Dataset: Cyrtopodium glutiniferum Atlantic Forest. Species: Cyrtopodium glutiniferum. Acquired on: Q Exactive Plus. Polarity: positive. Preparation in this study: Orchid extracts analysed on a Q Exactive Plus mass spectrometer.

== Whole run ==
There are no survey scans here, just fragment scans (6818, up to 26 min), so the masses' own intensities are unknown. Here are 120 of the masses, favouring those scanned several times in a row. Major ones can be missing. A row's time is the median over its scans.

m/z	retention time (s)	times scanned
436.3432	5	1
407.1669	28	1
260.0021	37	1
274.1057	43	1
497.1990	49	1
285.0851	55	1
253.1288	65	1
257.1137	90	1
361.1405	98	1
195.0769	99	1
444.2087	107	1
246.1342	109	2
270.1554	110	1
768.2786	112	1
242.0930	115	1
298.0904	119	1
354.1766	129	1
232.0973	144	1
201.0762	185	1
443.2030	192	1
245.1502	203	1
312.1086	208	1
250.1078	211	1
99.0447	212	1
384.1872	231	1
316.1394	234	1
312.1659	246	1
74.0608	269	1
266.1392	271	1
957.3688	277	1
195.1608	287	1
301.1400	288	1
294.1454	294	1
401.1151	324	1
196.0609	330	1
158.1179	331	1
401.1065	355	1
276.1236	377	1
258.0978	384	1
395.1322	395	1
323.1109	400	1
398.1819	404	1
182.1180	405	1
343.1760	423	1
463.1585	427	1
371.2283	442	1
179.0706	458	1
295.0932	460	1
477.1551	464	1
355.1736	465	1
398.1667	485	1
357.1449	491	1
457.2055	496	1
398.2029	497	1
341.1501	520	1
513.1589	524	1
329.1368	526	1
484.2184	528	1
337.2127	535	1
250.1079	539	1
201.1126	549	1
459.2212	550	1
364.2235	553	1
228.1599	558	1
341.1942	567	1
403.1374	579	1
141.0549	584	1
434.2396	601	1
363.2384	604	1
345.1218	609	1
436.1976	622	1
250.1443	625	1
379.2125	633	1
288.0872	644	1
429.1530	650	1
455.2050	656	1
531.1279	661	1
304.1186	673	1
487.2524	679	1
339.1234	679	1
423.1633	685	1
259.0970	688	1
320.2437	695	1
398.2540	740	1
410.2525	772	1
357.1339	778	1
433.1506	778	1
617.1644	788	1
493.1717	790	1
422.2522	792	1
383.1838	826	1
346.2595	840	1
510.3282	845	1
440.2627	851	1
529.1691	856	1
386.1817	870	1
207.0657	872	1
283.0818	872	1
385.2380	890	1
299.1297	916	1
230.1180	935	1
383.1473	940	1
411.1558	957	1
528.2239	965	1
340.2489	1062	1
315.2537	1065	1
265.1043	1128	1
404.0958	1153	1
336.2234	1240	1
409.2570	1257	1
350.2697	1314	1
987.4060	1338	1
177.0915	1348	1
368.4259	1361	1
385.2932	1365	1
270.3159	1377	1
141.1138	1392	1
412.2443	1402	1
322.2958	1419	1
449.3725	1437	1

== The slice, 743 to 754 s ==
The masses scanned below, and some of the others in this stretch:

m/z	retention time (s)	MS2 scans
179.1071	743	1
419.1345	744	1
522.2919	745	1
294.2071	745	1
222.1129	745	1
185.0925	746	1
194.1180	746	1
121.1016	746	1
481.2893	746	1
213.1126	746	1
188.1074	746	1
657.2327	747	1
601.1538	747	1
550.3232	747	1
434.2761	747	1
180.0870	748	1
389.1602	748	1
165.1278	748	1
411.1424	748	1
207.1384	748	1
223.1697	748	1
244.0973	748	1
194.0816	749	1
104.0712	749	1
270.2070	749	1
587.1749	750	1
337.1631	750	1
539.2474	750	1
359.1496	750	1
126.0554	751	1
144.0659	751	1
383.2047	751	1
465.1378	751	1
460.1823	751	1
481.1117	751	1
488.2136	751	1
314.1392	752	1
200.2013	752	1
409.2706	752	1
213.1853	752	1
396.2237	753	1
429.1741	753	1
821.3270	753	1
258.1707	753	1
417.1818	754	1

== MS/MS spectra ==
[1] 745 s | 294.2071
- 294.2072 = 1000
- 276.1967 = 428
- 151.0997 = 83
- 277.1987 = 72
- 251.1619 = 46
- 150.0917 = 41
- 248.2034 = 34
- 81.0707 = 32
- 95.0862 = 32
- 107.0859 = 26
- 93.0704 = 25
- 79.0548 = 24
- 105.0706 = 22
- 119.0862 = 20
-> Likely formula C17H27NO3 ([M+H]+, ion C17H28NO3+).
Peak assignments:
294.2072 = C17H28NO3+ (precursor)
276.1967 = C17H26NO2+ loss of H2O
151.0997 = C9H13NO+•
150.0917 = C9H12NO+
119.0862 = C9H11+
107.0859 = C8H11+
105.0706 = C8H9+
95.0862 = C7H11+
93.0704 = C7H9+
81.0707 = C6H9+
79.0548 = C6H7+

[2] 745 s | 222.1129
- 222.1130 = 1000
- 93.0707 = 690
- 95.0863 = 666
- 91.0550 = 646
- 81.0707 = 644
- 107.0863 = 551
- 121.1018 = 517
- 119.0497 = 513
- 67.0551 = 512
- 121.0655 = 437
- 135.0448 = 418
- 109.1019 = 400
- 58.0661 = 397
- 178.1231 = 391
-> Composition C12H16NO3+; not identified further.
Peak assignments:
222.1130 = C12H16NO3+ (precursor)
178.1231 = C11H16NO+ loss of CO2
135.0448 = C8H7O2+ loss of C4H9NO
121.1018 = C9H13+
121.0655 = C8H9O+
119.0497 = C8H7O+
109.1019 = C8H13+
107.0863 = C8H11+
95.0863 = C7H11+
93.0707 = C7H9+
91.0550 = C7H7+
81.0707 = C6H9+
67.0551 = C5H7+
58.0661 = C3H8N+

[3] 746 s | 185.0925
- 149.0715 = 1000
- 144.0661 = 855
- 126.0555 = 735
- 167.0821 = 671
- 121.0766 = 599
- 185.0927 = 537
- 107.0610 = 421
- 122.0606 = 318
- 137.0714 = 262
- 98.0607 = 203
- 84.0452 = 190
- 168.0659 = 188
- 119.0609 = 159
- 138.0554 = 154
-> Composition C8H13N2O3+; not identified further.
Peak assignments:
185.0927 = C8H13N2O3+ (precursor)
168.0659 = C8H10NO3+ loss of NH3
167.0821 = C8H11N2O2+ loss of H2O
149.0715 = C8H9N2O+ loss of 2 H2O
144.0661 = C6H10NO3+ loss of C2H3N
138.0554 = C7H8NO2+ loss of CH5NO
137.0714 = C7H9N2O+ loss of CH4O2
126.0555 = C6H8NO2+ loss of C2H5NO
122.0606 = C7H8NO+ loss of CH5NO2
121.0766 = C7H9N2+ loss of CH2O2 + H2O
119.0609 = C7H7N2+
107.0610 = C6H7N2+ loss of C2H6O3
98.0607 = C5H8NO+ loss of C3H5NO2
84.0452 = C4H6NO+

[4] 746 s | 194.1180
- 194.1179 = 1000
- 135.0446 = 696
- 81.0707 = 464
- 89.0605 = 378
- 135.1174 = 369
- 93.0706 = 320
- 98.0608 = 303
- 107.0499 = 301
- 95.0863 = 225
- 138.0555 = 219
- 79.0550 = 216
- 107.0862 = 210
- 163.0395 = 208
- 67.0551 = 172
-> Best ion formula, uncertain: C11H16NO2+.
Peak assignments:
194.1179 = C11H16NO2+ (precursor)
138.0555 = C7H8NO2+ loss of C4H8
135.1174 = C10H15+ loss of CHNO2
135.0446 = C8H7O2+ loss of C3H9N
107.0862 = C8H11+ loss of C3H5NO2
107.0499 = C7H7O+ loss of C4H9NO
98.0608 = C5H8NO+ loss of C6H8O
95.0863 = C7H11+ loss of C4H5NO2
93.0706 = C7H9+
81.0707 = C6H9+
79.0550 = C6H7+
67.0551 = C5H7+

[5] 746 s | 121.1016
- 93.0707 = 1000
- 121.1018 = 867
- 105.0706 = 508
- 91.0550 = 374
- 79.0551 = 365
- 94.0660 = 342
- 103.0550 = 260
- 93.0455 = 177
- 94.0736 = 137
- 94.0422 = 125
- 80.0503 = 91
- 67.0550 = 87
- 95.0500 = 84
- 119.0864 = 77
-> Composition C9H13+; not identified further.
Peak assignments:
121.1018 = C9H13+ (precursor)
105.0706 = C8H9+ loss of CH4
93.0707 = C7H9+ loss of C2H4
91.0550 = C7H7+ loss of C2H6
79.0551 = C6H7+ loss of C3H6
67.0550 = C5H7+ loss of C4H6

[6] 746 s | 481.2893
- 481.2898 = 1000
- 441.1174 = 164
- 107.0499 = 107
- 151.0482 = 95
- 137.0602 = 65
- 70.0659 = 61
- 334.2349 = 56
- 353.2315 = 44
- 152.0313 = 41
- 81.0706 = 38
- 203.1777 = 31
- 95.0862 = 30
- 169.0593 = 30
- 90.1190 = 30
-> Likely formula C23H42N2O7 ([M+Na]+, ion C23H42N2NaO7+). A better scan would help confirm this.
Peak assignments:
481.2898 = C23H42N2NaO7+ (precursor)
353.2315 = C18H34NaO5+
169.0593 = C5H10N2NaO3+
151.0482 = C5H8N2NaO2+
137.0602 = C8H9O2+
107.0499 = C7H7O+
95.0862 = C7H11+
81.0706 = C6H9+
70.0659 = C4H8N+

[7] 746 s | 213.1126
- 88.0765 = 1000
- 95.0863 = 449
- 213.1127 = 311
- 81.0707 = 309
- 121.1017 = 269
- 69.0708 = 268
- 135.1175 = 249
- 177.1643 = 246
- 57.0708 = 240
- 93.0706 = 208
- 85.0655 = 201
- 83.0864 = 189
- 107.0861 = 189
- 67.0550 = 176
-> Neutral losses: C5H8O4 to 81.0707, C6H10O4 to 67.0550. Low-mass fragments fit 135.1175 C10H15+, 121.1017 C9H13+, 107.0861 C8H11+, 95.0863 C7H11+, 93.0706 C7H9+, 88.0765 C4H10NO+, 85.0655 C5H9O+, 83.0864 C6H11+, 81.0707 C6H9+, 67.0550 C5H7+. No formula scored well. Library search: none.

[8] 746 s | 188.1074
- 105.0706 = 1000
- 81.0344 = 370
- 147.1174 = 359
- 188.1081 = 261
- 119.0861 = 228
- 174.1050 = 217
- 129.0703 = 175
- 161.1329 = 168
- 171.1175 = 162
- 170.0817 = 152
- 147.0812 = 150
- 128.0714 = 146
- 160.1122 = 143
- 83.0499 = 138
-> Composition C12H14NO+; not identified further.
Peak assignments:
188.1081 = C12H14NO+ (precursor)
160.1122 = C11H14N+ loss of CO
147.0812 = C10H11O+ loss of C2H3N
129.0703 = C10H9+ loss of C2H5NO
119.0861 = C9H11+ loss of C3H3NO
105.0706 = C8H9+ loss of C4H5NO
83.0499 = C5H7O+
81.0344 = C5H5O+

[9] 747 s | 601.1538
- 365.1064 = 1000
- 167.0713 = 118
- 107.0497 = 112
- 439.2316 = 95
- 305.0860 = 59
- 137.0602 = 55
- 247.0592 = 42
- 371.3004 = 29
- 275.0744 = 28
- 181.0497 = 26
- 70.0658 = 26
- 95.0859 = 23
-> Likely formula C27H30O14 ([M+Na]+, ion C27H30NaO14+). A better scan would help confirm this.
Peak assignments:
365.1064 = C12H22NaO11+
305.0860 = C10H18NaO9+
247.0592 = C11H12NaO5+
167.0713 = C9H11O3+
137.0602 = C8H9O2+
107.0497 = C7H7O+

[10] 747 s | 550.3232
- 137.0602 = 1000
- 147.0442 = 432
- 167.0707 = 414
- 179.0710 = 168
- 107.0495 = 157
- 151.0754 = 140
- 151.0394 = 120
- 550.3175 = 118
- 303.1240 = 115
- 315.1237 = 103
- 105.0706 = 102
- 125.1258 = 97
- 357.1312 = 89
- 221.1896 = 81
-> Low-mass fragments fit 151.0394 C8H7O3+, 107.0495 C7H7O+, 105.0706 C8H9+. No formula scored well. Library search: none.

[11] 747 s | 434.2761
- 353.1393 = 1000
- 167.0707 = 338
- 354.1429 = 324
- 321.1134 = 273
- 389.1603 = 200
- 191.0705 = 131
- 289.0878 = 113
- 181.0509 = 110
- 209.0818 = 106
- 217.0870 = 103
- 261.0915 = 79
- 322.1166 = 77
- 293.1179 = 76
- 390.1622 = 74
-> Best ion formula, uncertain: C21H40NO8+. Another ion of the same compound would help confirm this. Some main peaks are unassigned, so the spectrum may be mixed.

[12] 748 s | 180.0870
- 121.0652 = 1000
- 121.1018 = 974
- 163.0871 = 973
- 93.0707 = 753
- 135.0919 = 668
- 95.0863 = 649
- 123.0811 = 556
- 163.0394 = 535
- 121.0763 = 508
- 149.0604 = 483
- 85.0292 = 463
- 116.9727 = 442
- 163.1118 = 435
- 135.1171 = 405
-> Composition C6H14NO5+; not identified further. Another ion of the same compound would help confirm this. Some main peaks are unassigned, so the spectrum may be mixed.

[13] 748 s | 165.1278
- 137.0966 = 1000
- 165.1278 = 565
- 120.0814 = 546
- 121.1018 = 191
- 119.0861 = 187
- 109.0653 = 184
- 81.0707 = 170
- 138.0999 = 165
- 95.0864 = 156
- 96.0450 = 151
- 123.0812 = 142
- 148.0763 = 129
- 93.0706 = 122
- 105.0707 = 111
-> Neutral losses: C2H4 to 137.0966, C3H6 to 123.0812, C2H6O to 119.0861, C4H8 to 109.0653. Low-mass fragments fit 137.0966 C9H13O+, 123.0812 C8H11O+, 121.1018 C9H13+, 120.0814 C8H10N+, 119.0861 C9H11+, 109.0653 C7H9O+, 105.0707 C8H9+, 95.0864 C7H11+, 93.0706 C7H9+, 81.0707 C6H9+. No formula scored well. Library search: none.

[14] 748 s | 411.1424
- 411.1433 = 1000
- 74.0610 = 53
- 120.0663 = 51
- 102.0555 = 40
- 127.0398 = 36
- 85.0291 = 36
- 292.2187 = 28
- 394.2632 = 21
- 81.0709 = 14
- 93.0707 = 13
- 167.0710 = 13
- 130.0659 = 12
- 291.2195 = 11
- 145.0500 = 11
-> Composition C21H24NaO7+; not identified further. Another ion of the same compound would help confirm this.

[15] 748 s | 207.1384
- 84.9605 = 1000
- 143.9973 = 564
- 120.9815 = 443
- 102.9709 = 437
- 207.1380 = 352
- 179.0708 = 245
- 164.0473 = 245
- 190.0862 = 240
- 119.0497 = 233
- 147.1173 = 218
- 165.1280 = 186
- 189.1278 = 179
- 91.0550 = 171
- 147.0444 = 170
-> Composition C13H19O2+; not identified further. Some main peaks are unassigned, so the spectrum may be mixed.

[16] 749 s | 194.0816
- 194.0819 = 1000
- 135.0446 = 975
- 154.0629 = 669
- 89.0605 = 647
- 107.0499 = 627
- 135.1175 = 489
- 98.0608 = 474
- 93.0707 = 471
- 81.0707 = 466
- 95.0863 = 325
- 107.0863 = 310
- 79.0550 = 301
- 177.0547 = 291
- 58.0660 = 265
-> Composition C10H12NO3+; not identified further.
Peak assignments:
194.0819 = C10H12NO3+ (precursor)
177.0547 = C10H9O3+ loss of NH3
154.0629 = C8H10O3+•
135.0446 = C8H7O2+ loss of C2H5NO
107.0863 = C8H11+ loss of C2HNO3
107.0499 = C7H7O+ loss of C3H5NO2
98.0608 = C5H8NO+ loss of C5H4O2
95.0863 = C7H11+ loss of C3HNO3
93.0707 = C7H9+
89.0605 = C4H9O2+
81.0707 = C6H9+
79.0550 = C6H7+
58.0660 = C3H8N+

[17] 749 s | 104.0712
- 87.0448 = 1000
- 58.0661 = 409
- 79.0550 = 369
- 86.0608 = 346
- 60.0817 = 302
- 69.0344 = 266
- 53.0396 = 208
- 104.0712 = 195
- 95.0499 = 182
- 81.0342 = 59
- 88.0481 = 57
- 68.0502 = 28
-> Likely formula C4H9NO2 ([M+H]+, ion C4H10NO2+).
Ranked candidates for C4H9NO2 [M+H]+:
gamma-Aminobutyric acid, NCCCC(=O)O (0.16)
none of these (0.84)
Peak assignments:
104.0712 = C4H10NO2+ (precursor)
87.0448 = C4H7O2+ loss of NH3
86.0608 = C4H8NO+ loss of H2O
69.0344 = C4H5O+ loss of H2O + NH3
60.0817 = C3H10N+ loss of CO2
58.0661 = C3H8N+ loss of CH2O2

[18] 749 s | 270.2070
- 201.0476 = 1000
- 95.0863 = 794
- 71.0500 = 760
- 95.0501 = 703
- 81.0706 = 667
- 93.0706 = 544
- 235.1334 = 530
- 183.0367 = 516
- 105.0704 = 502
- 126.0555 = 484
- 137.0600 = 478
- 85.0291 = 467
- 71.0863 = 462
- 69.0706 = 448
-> Composition C15H28NO3+; not identified further.
Peak assignments:
137.0600 = C8H9O2+
105.0704 = C8H9+
95.0863 = C7H11+
95.0501 = C6H7O+
93.0706 = C7H9+
85.0291 = C4H5O2+
81.0706 = C6H9+
71.0863 = C5H11+
71.0500 = C4H7O+
69.0706 = C5H9+

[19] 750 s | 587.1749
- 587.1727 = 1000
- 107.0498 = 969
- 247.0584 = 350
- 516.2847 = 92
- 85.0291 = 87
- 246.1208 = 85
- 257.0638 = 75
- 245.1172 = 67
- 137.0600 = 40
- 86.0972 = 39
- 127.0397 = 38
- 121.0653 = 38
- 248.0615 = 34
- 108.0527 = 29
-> Low-mass fragments fit 107.0498 C7H7O+, 85.0291 C4H5O2+. No formula scored well. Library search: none.

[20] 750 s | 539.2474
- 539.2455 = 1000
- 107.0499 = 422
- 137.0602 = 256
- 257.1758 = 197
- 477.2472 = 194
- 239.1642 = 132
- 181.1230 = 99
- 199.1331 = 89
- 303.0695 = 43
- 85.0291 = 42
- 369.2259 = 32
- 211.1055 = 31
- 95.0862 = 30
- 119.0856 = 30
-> Low-mass fragments fit 107.0499 C7H7O+, 95.0862 C7H11+, 85.0291 C4H5O2+. No formula scored well. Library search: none.

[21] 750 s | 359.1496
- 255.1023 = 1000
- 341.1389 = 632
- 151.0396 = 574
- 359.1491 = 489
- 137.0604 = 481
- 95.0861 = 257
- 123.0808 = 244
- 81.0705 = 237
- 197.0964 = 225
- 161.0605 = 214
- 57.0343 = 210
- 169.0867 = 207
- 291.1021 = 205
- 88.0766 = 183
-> Likely formula C20H22O6 ([M+H]+, ion C20H23O6+).
Ranked candidates for C20H22O6 [M+H]+:
pinoresinol, COc1cc(C2OCC3C(c4ccc(O)c(OC)c4)OCC23)ccc1O (0.09)
Dehydrodiconiferyl alcohol, COc1cc(C2Oc3c(OC)cc(C=CCO)cc3C2CO)ccc1O (0.09)
none of these (0.82)
Peak assignments:
359.1491 = C20H23O6+ (precursor)
255.1023 = C16H15O3+
197.0964 = C14H13O+
169.0867 = C9H13O3+
161.0605 = C10H9O2+
151.0396 = C8H7O3+
137.0604 = C8H9O2+
123.0808 = C8H11O+
95.0861 = C7H11+
81.0705 = C6H9+
57.0343 = C3H5O+

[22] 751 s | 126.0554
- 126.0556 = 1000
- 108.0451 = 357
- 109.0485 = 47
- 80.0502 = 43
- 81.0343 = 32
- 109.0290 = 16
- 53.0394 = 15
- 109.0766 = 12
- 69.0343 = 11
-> Composition C6H8NO2+; not identified further.
Peak assignments:
126.0556 = C6H8NO2+ (precursor)
109.0290 = C6H5O2+ loss of NH3
108.0451 = C6H6NO+ loss of H2O
81.0343 = C5H5O+ loss of CH3NO
80.0502 = C5H6N+ loss of CH2O2
53.0394 = C4H5+ loss of C2H3NO2

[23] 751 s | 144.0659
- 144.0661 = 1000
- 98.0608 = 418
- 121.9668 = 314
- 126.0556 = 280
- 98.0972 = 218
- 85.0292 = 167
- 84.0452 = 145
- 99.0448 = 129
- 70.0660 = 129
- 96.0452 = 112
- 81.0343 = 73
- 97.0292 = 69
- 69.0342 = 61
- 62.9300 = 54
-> Composition C6H10NO3+; not identified further.
Peak assignments:
144.0661 = C6H10NO3+ (precursor)
126.0556 = C6H8NO2+ loss of H2O
99.0448 = C5H7O2+ loss of CH3NO
98.0608 = C5H8NO+ loss of CH2O2
97.0292 = C5H5O2+ loss of CH5NO
96.0452 = C5H6NO+ loss of CH4O2
85.0292 = C4H5O2+ loss of C2H5NO
84.0452 = C4H6NO+ loss of C2H4O2
81.0343 = C5H5O+ loss of CH5NO2
70.0660 = C4H8N+ loss of C2H2O3
69.0342 = C4H5O+ loss of C2H5NO2

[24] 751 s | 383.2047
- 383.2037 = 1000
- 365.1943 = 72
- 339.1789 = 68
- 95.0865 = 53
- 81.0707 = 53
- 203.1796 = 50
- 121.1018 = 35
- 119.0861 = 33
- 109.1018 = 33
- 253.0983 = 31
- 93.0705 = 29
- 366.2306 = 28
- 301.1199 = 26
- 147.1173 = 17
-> Best ion formula, uncertain: C16H27N6O5+. The call may need more than this one scan.
Peak assignments:
383.2037 = C16H27N6O5+ (precursor)
365.1943 = C16H25N6O4+ loss of H2O
339.1789 = C14H23N6O4+ loss of C2H4O
147.1173 = C11H15+
121.1018 = C9H13+
119.0861 = C9H11+
109.1018 = C8H13+
95.0865 = C7H11+
93.0705 = C7H9+
81.0707 = C6H9+

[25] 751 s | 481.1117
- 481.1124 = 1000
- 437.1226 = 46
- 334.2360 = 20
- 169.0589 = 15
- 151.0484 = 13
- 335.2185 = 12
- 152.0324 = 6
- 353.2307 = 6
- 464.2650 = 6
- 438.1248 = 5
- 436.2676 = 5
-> Composition C20H26KO11+; not identified further. Another ion of the same compound would help confirm this.

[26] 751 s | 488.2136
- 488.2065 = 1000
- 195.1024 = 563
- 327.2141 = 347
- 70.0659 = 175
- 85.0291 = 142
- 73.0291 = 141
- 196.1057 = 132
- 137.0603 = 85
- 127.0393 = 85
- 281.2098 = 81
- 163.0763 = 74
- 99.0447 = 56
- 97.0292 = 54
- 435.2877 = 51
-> Low-mass fragments fit 137.0603 C8H9O2+, 127.0393 C6H7O3+, 99.0447 C5H7O2+, 97.0292 C5H5O2+, 85.0291 C4H5O2+, 73.0291 C3H5O2+, 70.0659 C4H8N+. No formula scored well. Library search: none.

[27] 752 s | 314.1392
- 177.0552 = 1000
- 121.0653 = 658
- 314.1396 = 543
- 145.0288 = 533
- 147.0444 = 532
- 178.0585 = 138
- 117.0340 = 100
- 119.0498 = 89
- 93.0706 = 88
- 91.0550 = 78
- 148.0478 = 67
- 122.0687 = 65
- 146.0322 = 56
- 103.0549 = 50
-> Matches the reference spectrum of feruloyltyramine. Formula C18H19NO4, ion [M+H]+, structure COc1cc(C=CC(=O)NCCc2ccc(O)cc2)ccc1O.
Peak assignments:
314.1396 = C18H20NO4+ (precursor)
177.0552 = C10H9O3+ feruloyl acylium
145.0288 = C9H5O2+
121.0653 = C8H9O+ (piece *CCc1ccc(O)cc1)
117.0340 = C8H5O+
103.0549 = C8H7+
93.0706 = C7H9+
91.0550 = C7H7+ benzyl/tropylium

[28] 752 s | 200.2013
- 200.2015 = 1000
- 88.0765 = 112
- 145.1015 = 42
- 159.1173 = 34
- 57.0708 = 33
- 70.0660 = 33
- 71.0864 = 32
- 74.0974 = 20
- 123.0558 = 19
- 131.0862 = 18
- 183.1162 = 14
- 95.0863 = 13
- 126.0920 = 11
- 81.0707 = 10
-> Likely formula C12H25NO ([M+H]+, ion C12H26NO+).
Ranked candidates for C12H25NO [M+H]+:
4-octylmorpholine, CCCCCCCCN1CCOCC1 (0.20)
Dodecanamide, CCCCCCCCCCCC(N)=O (0.05)
none of these (0.75)
Peak assignments:
200.2015 = C12H26NO+ (precursor)
95.0863 = C7H11+
88.0765 = C4H10NO+
81.0707 = C6H9+
74.0974 = C4H12N+
71.0864 = C5H11+
70.0660 = C4H8N+
57.0708 = C4H9+

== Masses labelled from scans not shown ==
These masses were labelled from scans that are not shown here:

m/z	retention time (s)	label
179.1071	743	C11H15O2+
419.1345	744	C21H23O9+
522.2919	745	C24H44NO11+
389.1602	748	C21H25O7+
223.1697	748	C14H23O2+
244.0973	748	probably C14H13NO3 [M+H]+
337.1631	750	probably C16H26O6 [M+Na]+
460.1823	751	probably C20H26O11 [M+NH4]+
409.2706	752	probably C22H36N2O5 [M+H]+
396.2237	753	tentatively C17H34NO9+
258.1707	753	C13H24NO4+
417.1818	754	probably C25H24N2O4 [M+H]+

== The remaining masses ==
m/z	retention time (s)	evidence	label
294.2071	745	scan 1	probably C17H27NO3 [M+H]+
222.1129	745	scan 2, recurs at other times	C12H16NO3+ (perhaps background, or a peak's tail)
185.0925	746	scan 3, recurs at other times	C8H13N2O3+ (perhaps background, or a peak's tail)
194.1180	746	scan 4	tentatively C11H16NO2+
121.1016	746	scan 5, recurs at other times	C9H13+ (perhaps background, or a peak's tail)
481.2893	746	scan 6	probably C23H42N2O7 [M+Na]+
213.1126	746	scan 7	unassigned
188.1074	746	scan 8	C12H14NO+
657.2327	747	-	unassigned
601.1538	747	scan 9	probably C27H30O14 [M+Na]+
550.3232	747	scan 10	unassigned
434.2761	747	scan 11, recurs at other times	tentatively C21H40NO8+ (the spectrum may be mixed) (perhaps background, or a peak's tail)
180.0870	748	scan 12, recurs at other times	probably C6H14NO5+ (the spectrum may be mixed) (perhaps background, or a peak's tail)
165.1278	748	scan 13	unassigned
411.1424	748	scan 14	probably C21H24NaO7+
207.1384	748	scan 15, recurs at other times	probably C13H19O2+ (the spectrum may be mixed) (perhaps background, or a peak's tail)
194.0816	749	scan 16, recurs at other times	C10H12NO3+ (perhaps background, or a peak's tail)
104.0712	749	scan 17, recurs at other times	probably C4H9NO2 [M+H]+ (perhaps background, or a peak's tail)
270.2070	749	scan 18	C15H28NO3+
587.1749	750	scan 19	unassigned
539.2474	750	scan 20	unassigned
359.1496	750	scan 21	probably C20H22O6 [M+H]+
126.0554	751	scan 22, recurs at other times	C6H8NO2+ (perhaps background, or a peak's tail)
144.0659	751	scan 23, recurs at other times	C6H10NO3+ (perhaps background, or a peak's tail)
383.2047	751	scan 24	tentatively C16H27N6O5+
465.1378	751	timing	probably [M+Na]+ of the molecule that gives 460.1823 (C20H26O11)
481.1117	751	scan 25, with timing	probably [M+K]+ of the molecule that gives 460.1823 (C20H26O11)
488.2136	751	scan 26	unassigned
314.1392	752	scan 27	putatively feruloyltyramine, C18H19NO4 [M+H]+
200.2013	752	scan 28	probably C12H25NO [M+H]+
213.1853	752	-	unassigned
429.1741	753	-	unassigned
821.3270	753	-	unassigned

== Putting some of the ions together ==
- At 751 s, 3 masses probably come from one molecule, C20H26O11: 460.1823 [M+NH4]+, 465.1378 [M+Na]+ and 481.1117 [M+K]+.